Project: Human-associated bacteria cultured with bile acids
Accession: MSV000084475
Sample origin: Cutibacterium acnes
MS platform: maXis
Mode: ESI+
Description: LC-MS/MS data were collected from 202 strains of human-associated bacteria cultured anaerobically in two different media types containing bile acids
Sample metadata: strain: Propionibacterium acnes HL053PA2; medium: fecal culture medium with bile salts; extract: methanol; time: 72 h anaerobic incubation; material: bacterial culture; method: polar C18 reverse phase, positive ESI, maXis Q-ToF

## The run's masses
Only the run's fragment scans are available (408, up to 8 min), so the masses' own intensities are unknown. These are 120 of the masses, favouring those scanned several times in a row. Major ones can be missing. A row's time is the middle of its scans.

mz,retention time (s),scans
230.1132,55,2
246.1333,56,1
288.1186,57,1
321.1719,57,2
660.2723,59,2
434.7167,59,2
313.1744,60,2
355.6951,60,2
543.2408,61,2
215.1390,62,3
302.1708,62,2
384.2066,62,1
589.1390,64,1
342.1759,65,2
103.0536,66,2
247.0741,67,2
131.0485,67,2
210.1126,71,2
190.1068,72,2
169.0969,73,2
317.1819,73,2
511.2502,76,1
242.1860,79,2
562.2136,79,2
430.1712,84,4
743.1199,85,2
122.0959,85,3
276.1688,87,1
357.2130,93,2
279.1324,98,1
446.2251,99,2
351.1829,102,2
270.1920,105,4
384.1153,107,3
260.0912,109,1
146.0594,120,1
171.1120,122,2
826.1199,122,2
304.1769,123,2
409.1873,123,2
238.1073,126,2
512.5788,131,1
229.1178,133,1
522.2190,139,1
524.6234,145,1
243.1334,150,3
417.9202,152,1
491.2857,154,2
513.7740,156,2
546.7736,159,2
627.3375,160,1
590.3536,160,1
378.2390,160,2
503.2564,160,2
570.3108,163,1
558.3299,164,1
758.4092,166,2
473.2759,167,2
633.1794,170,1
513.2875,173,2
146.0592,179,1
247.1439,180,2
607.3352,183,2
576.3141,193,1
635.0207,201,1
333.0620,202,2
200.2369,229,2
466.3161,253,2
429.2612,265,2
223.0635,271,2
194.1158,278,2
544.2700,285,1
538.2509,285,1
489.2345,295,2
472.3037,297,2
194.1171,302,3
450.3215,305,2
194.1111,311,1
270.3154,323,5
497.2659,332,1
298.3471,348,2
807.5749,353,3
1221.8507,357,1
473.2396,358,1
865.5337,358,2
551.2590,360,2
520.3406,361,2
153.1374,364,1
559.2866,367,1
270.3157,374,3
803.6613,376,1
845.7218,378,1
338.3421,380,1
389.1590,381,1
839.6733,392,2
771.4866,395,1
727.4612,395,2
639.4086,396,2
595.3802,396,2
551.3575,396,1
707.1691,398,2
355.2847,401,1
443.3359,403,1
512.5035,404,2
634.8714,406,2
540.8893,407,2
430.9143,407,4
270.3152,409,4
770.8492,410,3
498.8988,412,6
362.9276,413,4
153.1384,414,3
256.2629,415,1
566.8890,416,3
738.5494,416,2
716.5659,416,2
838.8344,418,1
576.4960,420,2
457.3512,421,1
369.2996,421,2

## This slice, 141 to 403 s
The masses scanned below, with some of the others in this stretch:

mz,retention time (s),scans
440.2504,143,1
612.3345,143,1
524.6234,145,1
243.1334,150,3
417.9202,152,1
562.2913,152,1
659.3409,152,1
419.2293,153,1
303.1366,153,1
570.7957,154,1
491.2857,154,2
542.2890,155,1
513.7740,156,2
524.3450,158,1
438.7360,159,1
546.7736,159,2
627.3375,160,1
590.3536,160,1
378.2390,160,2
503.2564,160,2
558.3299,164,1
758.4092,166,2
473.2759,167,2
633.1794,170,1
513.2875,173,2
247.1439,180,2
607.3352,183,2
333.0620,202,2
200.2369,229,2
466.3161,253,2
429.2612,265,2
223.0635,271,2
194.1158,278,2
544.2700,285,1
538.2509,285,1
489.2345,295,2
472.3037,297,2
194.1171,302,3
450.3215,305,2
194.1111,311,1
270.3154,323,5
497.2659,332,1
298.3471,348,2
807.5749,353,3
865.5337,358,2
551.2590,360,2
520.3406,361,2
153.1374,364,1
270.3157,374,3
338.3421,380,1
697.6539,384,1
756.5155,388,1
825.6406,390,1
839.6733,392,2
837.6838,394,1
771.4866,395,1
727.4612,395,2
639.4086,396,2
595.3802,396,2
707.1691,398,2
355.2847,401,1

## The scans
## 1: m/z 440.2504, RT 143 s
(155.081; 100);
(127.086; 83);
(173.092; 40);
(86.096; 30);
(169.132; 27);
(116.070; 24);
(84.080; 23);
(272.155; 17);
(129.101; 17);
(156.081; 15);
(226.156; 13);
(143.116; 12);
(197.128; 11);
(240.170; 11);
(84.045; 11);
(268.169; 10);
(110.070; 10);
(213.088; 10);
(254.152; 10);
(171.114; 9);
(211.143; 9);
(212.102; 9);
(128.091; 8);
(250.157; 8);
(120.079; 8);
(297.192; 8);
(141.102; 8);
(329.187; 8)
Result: Fragments: 173.092 C7H13N2O3+, 155.081 C7H11N2O2+, 127.086 C6H11N2O+, 86.096 C5H12N+. Tentatively CC(C)CC(NC(=O)C1CCCN1C(=O)CN)C(=O)NCC(=O)N1CCCC1C(=O)O or a related isomer (C20H33N5O6, [M+H]+). Likely class: Polypeptides.
Structure candidates for C20H33N5O6 [M+H]+, most likely first: CC(C)CC(NC(=O)C1CCCN1C(=O)CN)C(=O)NCC(=O)N1CCCC1C(=O)O 0.39; CCC(C)C(NC(=O)C1CCCN1C(=O)CN)C(=O)NCC(=O)N1CCCC1C(=O)O 0.15; not listed 0.46

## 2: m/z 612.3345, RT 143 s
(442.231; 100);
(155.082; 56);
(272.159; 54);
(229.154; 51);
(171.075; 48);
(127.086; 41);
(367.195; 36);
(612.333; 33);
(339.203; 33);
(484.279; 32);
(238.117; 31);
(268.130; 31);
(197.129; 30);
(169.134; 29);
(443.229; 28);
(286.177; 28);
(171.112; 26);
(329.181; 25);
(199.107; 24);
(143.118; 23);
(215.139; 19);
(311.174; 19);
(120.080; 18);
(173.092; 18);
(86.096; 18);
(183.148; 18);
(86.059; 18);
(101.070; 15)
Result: By mass alone: 171.075 C7H11N2O3+, 143.118 C7H15N2O+, 127.086 C6H11N2O+, 120.080 C8H10N+, 86.096 C5H12N+. Formula: undetermined. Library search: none.

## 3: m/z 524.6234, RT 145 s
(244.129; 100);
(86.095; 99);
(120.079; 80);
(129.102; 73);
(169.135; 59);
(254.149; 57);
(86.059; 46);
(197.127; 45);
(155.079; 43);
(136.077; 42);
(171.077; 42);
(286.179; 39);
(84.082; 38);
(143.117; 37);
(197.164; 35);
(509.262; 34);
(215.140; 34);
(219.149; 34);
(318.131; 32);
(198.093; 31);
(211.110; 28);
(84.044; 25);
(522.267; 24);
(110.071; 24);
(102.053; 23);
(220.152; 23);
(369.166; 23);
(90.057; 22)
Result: By mass alone: 129.102 C6H13N2O+, 86.059 C4H8NO+, 84.044 C4H6NO+. Formula: undetermined. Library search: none.

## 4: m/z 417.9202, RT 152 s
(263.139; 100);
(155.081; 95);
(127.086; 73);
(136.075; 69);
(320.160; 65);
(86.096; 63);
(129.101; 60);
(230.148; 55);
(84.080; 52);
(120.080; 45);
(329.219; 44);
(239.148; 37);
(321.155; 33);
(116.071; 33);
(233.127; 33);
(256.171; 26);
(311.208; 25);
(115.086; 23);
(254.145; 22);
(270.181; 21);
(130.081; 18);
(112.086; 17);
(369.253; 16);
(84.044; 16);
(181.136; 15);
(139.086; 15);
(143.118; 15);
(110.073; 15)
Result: By mass alone: 127.086 C6H11N2O+, 120.080 C8H10N+, 115.086 C5H11N2O+, 86.096 C5H12N+, 84.080 C5H10N+. Formula: undetermined. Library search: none.

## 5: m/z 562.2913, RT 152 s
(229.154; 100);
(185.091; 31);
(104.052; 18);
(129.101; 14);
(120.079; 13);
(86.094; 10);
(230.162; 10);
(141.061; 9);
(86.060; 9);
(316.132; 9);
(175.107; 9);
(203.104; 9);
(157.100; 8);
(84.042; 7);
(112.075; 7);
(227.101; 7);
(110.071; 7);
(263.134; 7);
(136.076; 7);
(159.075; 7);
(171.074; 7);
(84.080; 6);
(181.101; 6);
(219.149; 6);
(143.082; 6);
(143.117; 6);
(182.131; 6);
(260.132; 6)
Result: Ion C24H44N5O8S+, likely [M+H]+ of C24H43N5O8S; structure open. This scan alone may not settle the call.

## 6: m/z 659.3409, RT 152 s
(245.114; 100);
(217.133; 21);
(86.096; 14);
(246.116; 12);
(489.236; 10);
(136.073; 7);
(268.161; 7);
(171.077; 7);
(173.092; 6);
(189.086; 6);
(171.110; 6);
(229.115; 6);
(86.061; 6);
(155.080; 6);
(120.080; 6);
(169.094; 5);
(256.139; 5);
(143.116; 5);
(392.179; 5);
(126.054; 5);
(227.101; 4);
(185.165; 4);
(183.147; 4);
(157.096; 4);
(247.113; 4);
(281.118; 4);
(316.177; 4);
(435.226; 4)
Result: Best ion formula, uncertain: C32H47N6O9+.
Structure candidates for C32H46N6O9 [M+H]+, most likely first: CC(NC(=O)C(N)C(C)C)C(=O)N1CCCC1C(=O)NC(Cc1ccccc1)C(=O)N1CCCC1C(=O)NC(CCC(=O)O)C(=O)O 0.39; not listed 0.61

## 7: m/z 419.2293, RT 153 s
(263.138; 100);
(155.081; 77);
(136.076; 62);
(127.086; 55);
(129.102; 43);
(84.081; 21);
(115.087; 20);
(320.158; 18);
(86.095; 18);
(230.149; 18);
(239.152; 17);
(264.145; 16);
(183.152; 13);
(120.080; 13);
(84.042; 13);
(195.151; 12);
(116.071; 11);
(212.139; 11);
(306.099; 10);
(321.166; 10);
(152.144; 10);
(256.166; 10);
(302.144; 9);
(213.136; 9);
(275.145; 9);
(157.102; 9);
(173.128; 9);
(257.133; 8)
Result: Fragments: 263.138 C14H19N2O3+, 155.081 C7H11N2O2+, 136.076 C8H10NO+, 127.086 C6H11N2O+. Best ion formula, uncertain: C21H31N4O5+.

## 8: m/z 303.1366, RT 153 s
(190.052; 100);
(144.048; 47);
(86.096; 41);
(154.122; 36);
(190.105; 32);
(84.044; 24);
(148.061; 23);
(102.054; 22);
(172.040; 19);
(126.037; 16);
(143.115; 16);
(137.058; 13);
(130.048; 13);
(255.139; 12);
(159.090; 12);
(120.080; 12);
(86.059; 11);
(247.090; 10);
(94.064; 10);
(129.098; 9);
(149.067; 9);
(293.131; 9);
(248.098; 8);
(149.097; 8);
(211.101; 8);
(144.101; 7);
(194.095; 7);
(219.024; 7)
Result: Best ion formula, uncertain: C13H23N2O4S+.

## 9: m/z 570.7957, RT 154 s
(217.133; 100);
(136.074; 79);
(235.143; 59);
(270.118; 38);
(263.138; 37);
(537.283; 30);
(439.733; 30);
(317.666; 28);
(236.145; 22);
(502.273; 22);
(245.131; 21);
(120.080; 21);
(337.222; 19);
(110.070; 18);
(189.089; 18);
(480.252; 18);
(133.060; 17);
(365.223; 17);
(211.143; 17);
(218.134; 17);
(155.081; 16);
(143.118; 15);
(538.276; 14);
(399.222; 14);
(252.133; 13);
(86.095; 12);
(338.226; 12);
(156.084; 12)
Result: By mass alone: 143.118 C7H15N2O+, 120.080 C8H10N+, 86.095 C5H12N+. Formula: undetermined. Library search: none.

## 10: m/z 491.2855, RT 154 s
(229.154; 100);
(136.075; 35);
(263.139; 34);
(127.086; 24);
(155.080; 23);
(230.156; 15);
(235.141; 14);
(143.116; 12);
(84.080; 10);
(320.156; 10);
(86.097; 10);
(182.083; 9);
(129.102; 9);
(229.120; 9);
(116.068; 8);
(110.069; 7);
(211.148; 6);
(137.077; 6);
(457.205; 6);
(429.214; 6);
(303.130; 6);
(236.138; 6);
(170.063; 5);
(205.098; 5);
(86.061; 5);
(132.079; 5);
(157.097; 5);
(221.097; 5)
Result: Best ion formula, uncertain: C25H39N4O6+.
Structure candidates for C25H38N4O6 [M+H]+, most likely first: tyrosyl-l-valyl-l-prolyl-l-leucine, CC(C)CC(NC(=O)C1CCCN1C(=O)C(NC(=O)C(N)Cc1ccc(O)cc1)C(C)C)C(=O)O 0.22; not listed 0.78

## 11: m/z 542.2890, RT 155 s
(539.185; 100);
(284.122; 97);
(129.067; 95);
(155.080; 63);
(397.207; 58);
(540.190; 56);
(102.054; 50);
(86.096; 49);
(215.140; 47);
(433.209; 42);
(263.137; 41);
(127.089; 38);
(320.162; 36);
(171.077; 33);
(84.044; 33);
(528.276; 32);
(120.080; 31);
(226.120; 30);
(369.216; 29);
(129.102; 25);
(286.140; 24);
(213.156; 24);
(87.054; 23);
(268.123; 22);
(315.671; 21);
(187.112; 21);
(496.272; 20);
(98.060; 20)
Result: By mass alone: 129.102 C6H13N2O+, 120.080 C8H10N+, 102.054 C4H8NO2+, 86.096 C5H12N+, 84.044 C4H6NO+. Formula: undetermined. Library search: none.

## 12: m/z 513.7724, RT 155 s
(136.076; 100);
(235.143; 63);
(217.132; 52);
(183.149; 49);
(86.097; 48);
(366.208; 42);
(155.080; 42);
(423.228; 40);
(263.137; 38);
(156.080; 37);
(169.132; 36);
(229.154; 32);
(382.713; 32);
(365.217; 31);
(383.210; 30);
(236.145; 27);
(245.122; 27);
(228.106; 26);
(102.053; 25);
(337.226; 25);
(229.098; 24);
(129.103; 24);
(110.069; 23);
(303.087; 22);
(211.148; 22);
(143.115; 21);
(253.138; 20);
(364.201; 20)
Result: By mass alone: 156.080 C11H10N+, 136.076 C8H10NO+, 86.097 C5H12N+. Formula: undetermined. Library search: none.

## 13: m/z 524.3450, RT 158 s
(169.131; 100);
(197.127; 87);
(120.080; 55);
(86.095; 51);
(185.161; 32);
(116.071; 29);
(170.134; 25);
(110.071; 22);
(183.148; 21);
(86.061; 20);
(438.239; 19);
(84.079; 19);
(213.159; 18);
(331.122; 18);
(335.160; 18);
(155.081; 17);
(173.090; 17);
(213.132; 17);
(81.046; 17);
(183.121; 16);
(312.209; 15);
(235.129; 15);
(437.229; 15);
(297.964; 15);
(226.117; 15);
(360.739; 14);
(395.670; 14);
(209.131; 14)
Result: Assigned product ions: 213.159 C11H21N2O2+, 197.127 C10H17N2O2+, 183.148 C10H19N2O+, 120.080 C8H10N+, 116.071 C5H10NO2+, 110.071 C5H8N3+. Best ion formula, uncertain: C26H46N5O6+.

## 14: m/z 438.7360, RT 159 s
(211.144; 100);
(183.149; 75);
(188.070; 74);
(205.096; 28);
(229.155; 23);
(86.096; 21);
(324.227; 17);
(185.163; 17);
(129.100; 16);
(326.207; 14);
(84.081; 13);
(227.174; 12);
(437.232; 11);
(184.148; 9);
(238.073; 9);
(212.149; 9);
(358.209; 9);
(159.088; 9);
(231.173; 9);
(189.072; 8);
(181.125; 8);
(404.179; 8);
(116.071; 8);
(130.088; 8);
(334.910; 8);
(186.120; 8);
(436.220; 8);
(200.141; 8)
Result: By mass alone: 86.096 C5H12N+, 84.081 C5H10N+. Formula: undetermined. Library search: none.

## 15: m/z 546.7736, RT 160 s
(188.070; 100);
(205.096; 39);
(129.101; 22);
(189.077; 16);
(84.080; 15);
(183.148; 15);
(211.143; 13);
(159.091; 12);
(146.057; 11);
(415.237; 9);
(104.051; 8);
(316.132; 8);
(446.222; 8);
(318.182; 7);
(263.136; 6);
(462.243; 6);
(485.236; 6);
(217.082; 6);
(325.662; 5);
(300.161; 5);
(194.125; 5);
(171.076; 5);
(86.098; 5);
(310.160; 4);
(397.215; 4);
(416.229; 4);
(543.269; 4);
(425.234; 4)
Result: By mass alone: 159.091 C10H11N2+, 84.080 C5H10N+. Formula: undetermined. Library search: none.

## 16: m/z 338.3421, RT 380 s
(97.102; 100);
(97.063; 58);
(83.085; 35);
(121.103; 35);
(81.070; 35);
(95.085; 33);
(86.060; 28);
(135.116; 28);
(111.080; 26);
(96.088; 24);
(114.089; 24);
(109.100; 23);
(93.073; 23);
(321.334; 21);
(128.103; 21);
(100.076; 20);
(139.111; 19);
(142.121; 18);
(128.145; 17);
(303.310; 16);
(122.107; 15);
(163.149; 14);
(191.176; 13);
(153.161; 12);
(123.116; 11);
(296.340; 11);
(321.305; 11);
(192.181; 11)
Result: A weak lead: FA 22:1 amide, C22H43NO, [M+H]+.

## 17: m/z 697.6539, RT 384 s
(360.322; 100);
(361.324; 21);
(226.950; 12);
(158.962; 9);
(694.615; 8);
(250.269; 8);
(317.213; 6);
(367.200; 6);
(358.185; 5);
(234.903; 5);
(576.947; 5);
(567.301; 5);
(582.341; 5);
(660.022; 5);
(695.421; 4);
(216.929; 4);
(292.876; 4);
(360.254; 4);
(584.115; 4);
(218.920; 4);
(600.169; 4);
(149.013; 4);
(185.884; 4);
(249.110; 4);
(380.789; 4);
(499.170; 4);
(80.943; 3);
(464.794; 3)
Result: Appears at about the same time as scan 16, and together they fit one molecule, C22H43NO, as [M+H]+ there and [2M+Na]+ here. That would make the ion C44H86N2NaO2+.

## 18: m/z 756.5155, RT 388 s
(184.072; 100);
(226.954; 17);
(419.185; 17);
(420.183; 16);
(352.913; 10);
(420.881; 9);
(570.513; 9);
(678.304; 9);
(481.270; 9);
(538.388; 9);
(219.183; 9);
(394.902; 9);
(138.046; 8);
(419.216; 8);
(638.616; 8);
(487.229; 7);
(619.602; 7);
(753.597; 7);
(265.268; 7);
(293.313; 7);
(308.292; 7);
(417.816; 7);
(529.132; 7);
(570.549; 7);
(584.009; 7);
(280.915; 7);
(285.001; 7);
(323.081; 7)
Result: Assigned product ions: 481.270 C26H42O6P+, 419.216 C20H36O7P+, 323.081 C19H16O3P+, 184.072 C5H15NO4P+. A weak lead: PS O-35:4, C41H74NO9P, [M+H]+.

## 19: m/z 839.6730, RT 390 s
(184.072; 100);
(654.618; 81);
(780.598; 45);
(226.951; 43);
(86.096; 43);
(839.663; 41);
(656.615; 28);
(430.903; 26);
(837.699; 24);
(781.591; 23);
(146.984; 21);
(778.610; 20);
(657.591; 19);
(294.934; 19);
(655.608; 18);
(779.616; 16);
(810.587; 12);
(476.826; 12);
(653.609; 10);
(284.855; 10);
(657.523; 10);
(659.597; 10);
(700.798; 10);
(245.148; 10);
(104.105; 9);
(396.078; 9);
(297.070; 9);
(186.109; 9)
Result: Losses from the precursor: C3H9N to 780.598. By mass alone: 86.096 C5H12N+. Formula: undetermined. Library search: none.

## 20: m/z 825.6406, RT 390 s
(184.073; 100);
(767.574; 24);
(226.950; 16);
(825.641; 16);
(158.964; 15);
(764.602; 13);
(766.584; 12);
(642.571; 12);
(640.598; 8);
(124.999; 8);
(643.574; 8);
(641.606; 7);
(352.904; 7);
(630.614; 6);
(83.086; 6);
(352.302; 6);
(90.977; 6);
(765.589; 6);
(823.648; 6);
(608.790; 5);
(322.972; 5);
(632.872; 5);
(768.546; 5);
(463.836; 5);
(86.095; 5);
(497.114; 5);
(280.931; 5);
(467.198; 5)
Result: Best ion formula, uncertain: C45H91N2NaO7P+. This scan alone may not settle the call.

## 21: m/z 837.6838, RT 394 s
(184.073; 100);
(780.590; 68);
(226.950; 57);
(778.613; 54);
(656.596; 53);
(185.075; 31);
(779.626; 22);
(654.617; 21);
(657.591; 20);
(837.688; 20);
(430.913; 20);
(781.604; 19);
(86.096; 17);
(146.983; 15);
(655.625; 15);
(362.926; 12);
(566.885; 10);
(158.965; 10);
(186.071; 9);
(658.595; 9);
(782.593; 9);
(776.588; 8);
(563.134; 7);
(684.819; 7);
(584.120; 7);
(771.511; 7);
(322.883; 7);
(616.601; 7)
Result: A weak lead: SM 44:4;O2, C49H93N2O6P, [M+H]+.

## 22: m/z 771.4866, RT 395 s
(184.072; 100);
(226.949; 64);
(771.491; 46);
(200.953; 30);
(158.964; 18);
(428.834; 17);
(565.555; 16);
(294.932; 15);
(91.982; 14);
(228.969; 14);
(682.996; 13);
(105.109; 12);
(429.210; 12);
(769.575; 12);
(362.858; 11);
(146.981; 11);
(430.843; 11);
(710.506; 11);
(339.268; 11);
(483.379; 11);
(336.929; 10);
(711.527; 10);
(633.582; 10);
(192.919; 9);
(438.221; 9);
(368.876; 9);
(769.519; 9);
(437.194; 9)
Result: A weak lead: PS 34:5, C40H68NO10P, [M+NH4]+. This scan alone may not settle the call.

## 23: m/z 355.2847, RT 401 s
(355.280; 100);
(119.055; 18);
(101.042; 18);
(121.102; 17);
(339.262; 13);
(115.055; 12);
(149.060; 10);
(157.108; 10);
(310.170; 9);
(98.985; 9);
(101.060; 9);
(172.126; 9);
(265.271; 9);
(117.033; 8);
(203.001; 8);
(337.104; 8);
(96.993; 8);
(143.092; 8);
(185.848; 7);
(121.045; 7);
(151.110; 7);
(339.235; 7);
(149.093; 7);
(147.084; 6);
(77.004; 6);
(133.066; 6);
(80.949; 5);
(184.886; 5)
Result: Best ion formula, uncertain: C21H39O4+. This scan alone may not settle the call.

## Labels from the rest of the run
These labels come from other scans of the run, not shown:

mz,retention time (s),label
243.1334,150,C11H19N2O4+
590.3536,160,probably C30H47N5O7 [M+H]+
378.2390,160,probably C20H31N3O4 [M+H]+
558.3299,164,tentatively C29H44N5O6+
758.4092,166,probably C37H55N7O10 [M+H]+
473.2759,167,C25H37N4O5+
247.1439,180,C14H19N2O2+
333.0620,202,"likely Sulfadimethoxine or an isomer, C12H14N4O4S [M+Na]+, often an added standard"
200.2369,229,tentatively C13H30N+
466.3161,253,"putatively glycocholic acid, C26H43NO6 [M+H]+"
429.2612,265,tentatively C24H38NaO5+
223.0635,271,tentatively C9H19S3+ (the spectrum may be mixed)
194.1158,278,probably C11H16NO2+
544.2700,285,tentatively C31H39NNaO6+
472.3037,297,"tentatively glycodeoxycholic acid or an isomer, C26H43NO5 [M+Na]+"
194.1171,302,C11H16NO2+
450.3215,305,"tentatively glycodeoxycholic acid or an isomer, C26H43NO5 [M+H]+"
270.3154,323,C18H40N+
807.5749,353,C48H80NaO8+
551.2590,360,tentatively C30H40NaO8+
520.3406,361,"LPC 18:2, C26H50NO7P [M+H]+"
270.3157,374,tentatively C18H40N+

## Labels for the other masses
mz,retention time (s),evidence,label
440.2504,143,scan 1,"tentatively CC(C)CC(NC(=O)C1CCCN1C(=O)CN)C(=O)NCC(=O)N1CCCC1C(=O)O or an isomer, C20H33N5O6 [M+H]+"
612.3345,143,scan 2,unknown
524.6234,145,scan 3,unknown
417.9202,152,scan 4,unknown
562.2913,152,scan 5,probably C24H43N5O8S [M+H]+
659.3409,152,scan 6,tentatively C32H47N6O9+
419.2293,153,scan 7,tentatively C21H31N4O5+
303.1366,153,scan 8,tentatively C13H23N2O4S+
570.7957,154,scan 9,unknown
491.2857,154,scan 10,tentatively C25H39N4O6+
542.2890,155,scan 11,unknown
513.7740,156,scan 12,unknown
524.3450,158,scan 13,tentatively C26H46N5O6+
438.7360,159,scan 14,unknown
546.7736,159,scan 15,unknown
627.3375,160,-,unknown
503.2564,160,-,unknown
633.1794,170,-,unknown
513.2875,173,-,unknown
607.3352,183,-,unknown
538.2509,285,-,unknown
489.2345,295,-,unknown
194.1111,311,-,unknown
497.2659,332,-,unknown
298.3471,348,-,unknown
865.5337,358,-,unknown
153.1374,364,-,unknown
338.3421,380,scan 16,"tentatively FA 22:1 amide, C22H43NO [M+H]+, usually a lab contaminant"
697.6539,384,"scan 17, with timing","probably [2M+Na]+ of the molecule that gives 338.3421 (tentatively FA 22:1 amide), usually a lab contaminant"
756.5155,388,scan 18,"tentatively PS O-35:4, C41H74NO9P [M+H]+"
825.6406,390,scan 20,tentatively C45H91N2NaO7P+
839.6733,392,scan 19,unknown
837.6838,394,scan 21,"tentatively SM 44:4;O2, C49H93N2O6P [M+H]+"
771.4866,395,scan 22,"tentatively PS 34:5, C40H68NO10P [M+NH4]+"
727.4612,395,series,"likely an ethoxylated polymer, one of a series 44.026 Da apart in neutral mass"
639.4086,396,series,"likely an ethoxylated polymer, one of a series 44.026 Da apart in neutral mass"
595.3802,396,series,"likely an ethoxylated polymer, one of a series 44.026 Da apart in neutral mass"
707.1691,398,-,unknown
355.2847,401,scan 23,tentatively C21H39O4+

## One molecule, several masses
- At 380 s, 2 masses probably come from one molecule, tentatively FA 22:1 amide (C22H43NO), usually a lab contaminant: 338.3421 [M+H]+ and 697.6539 [2M+Na]+.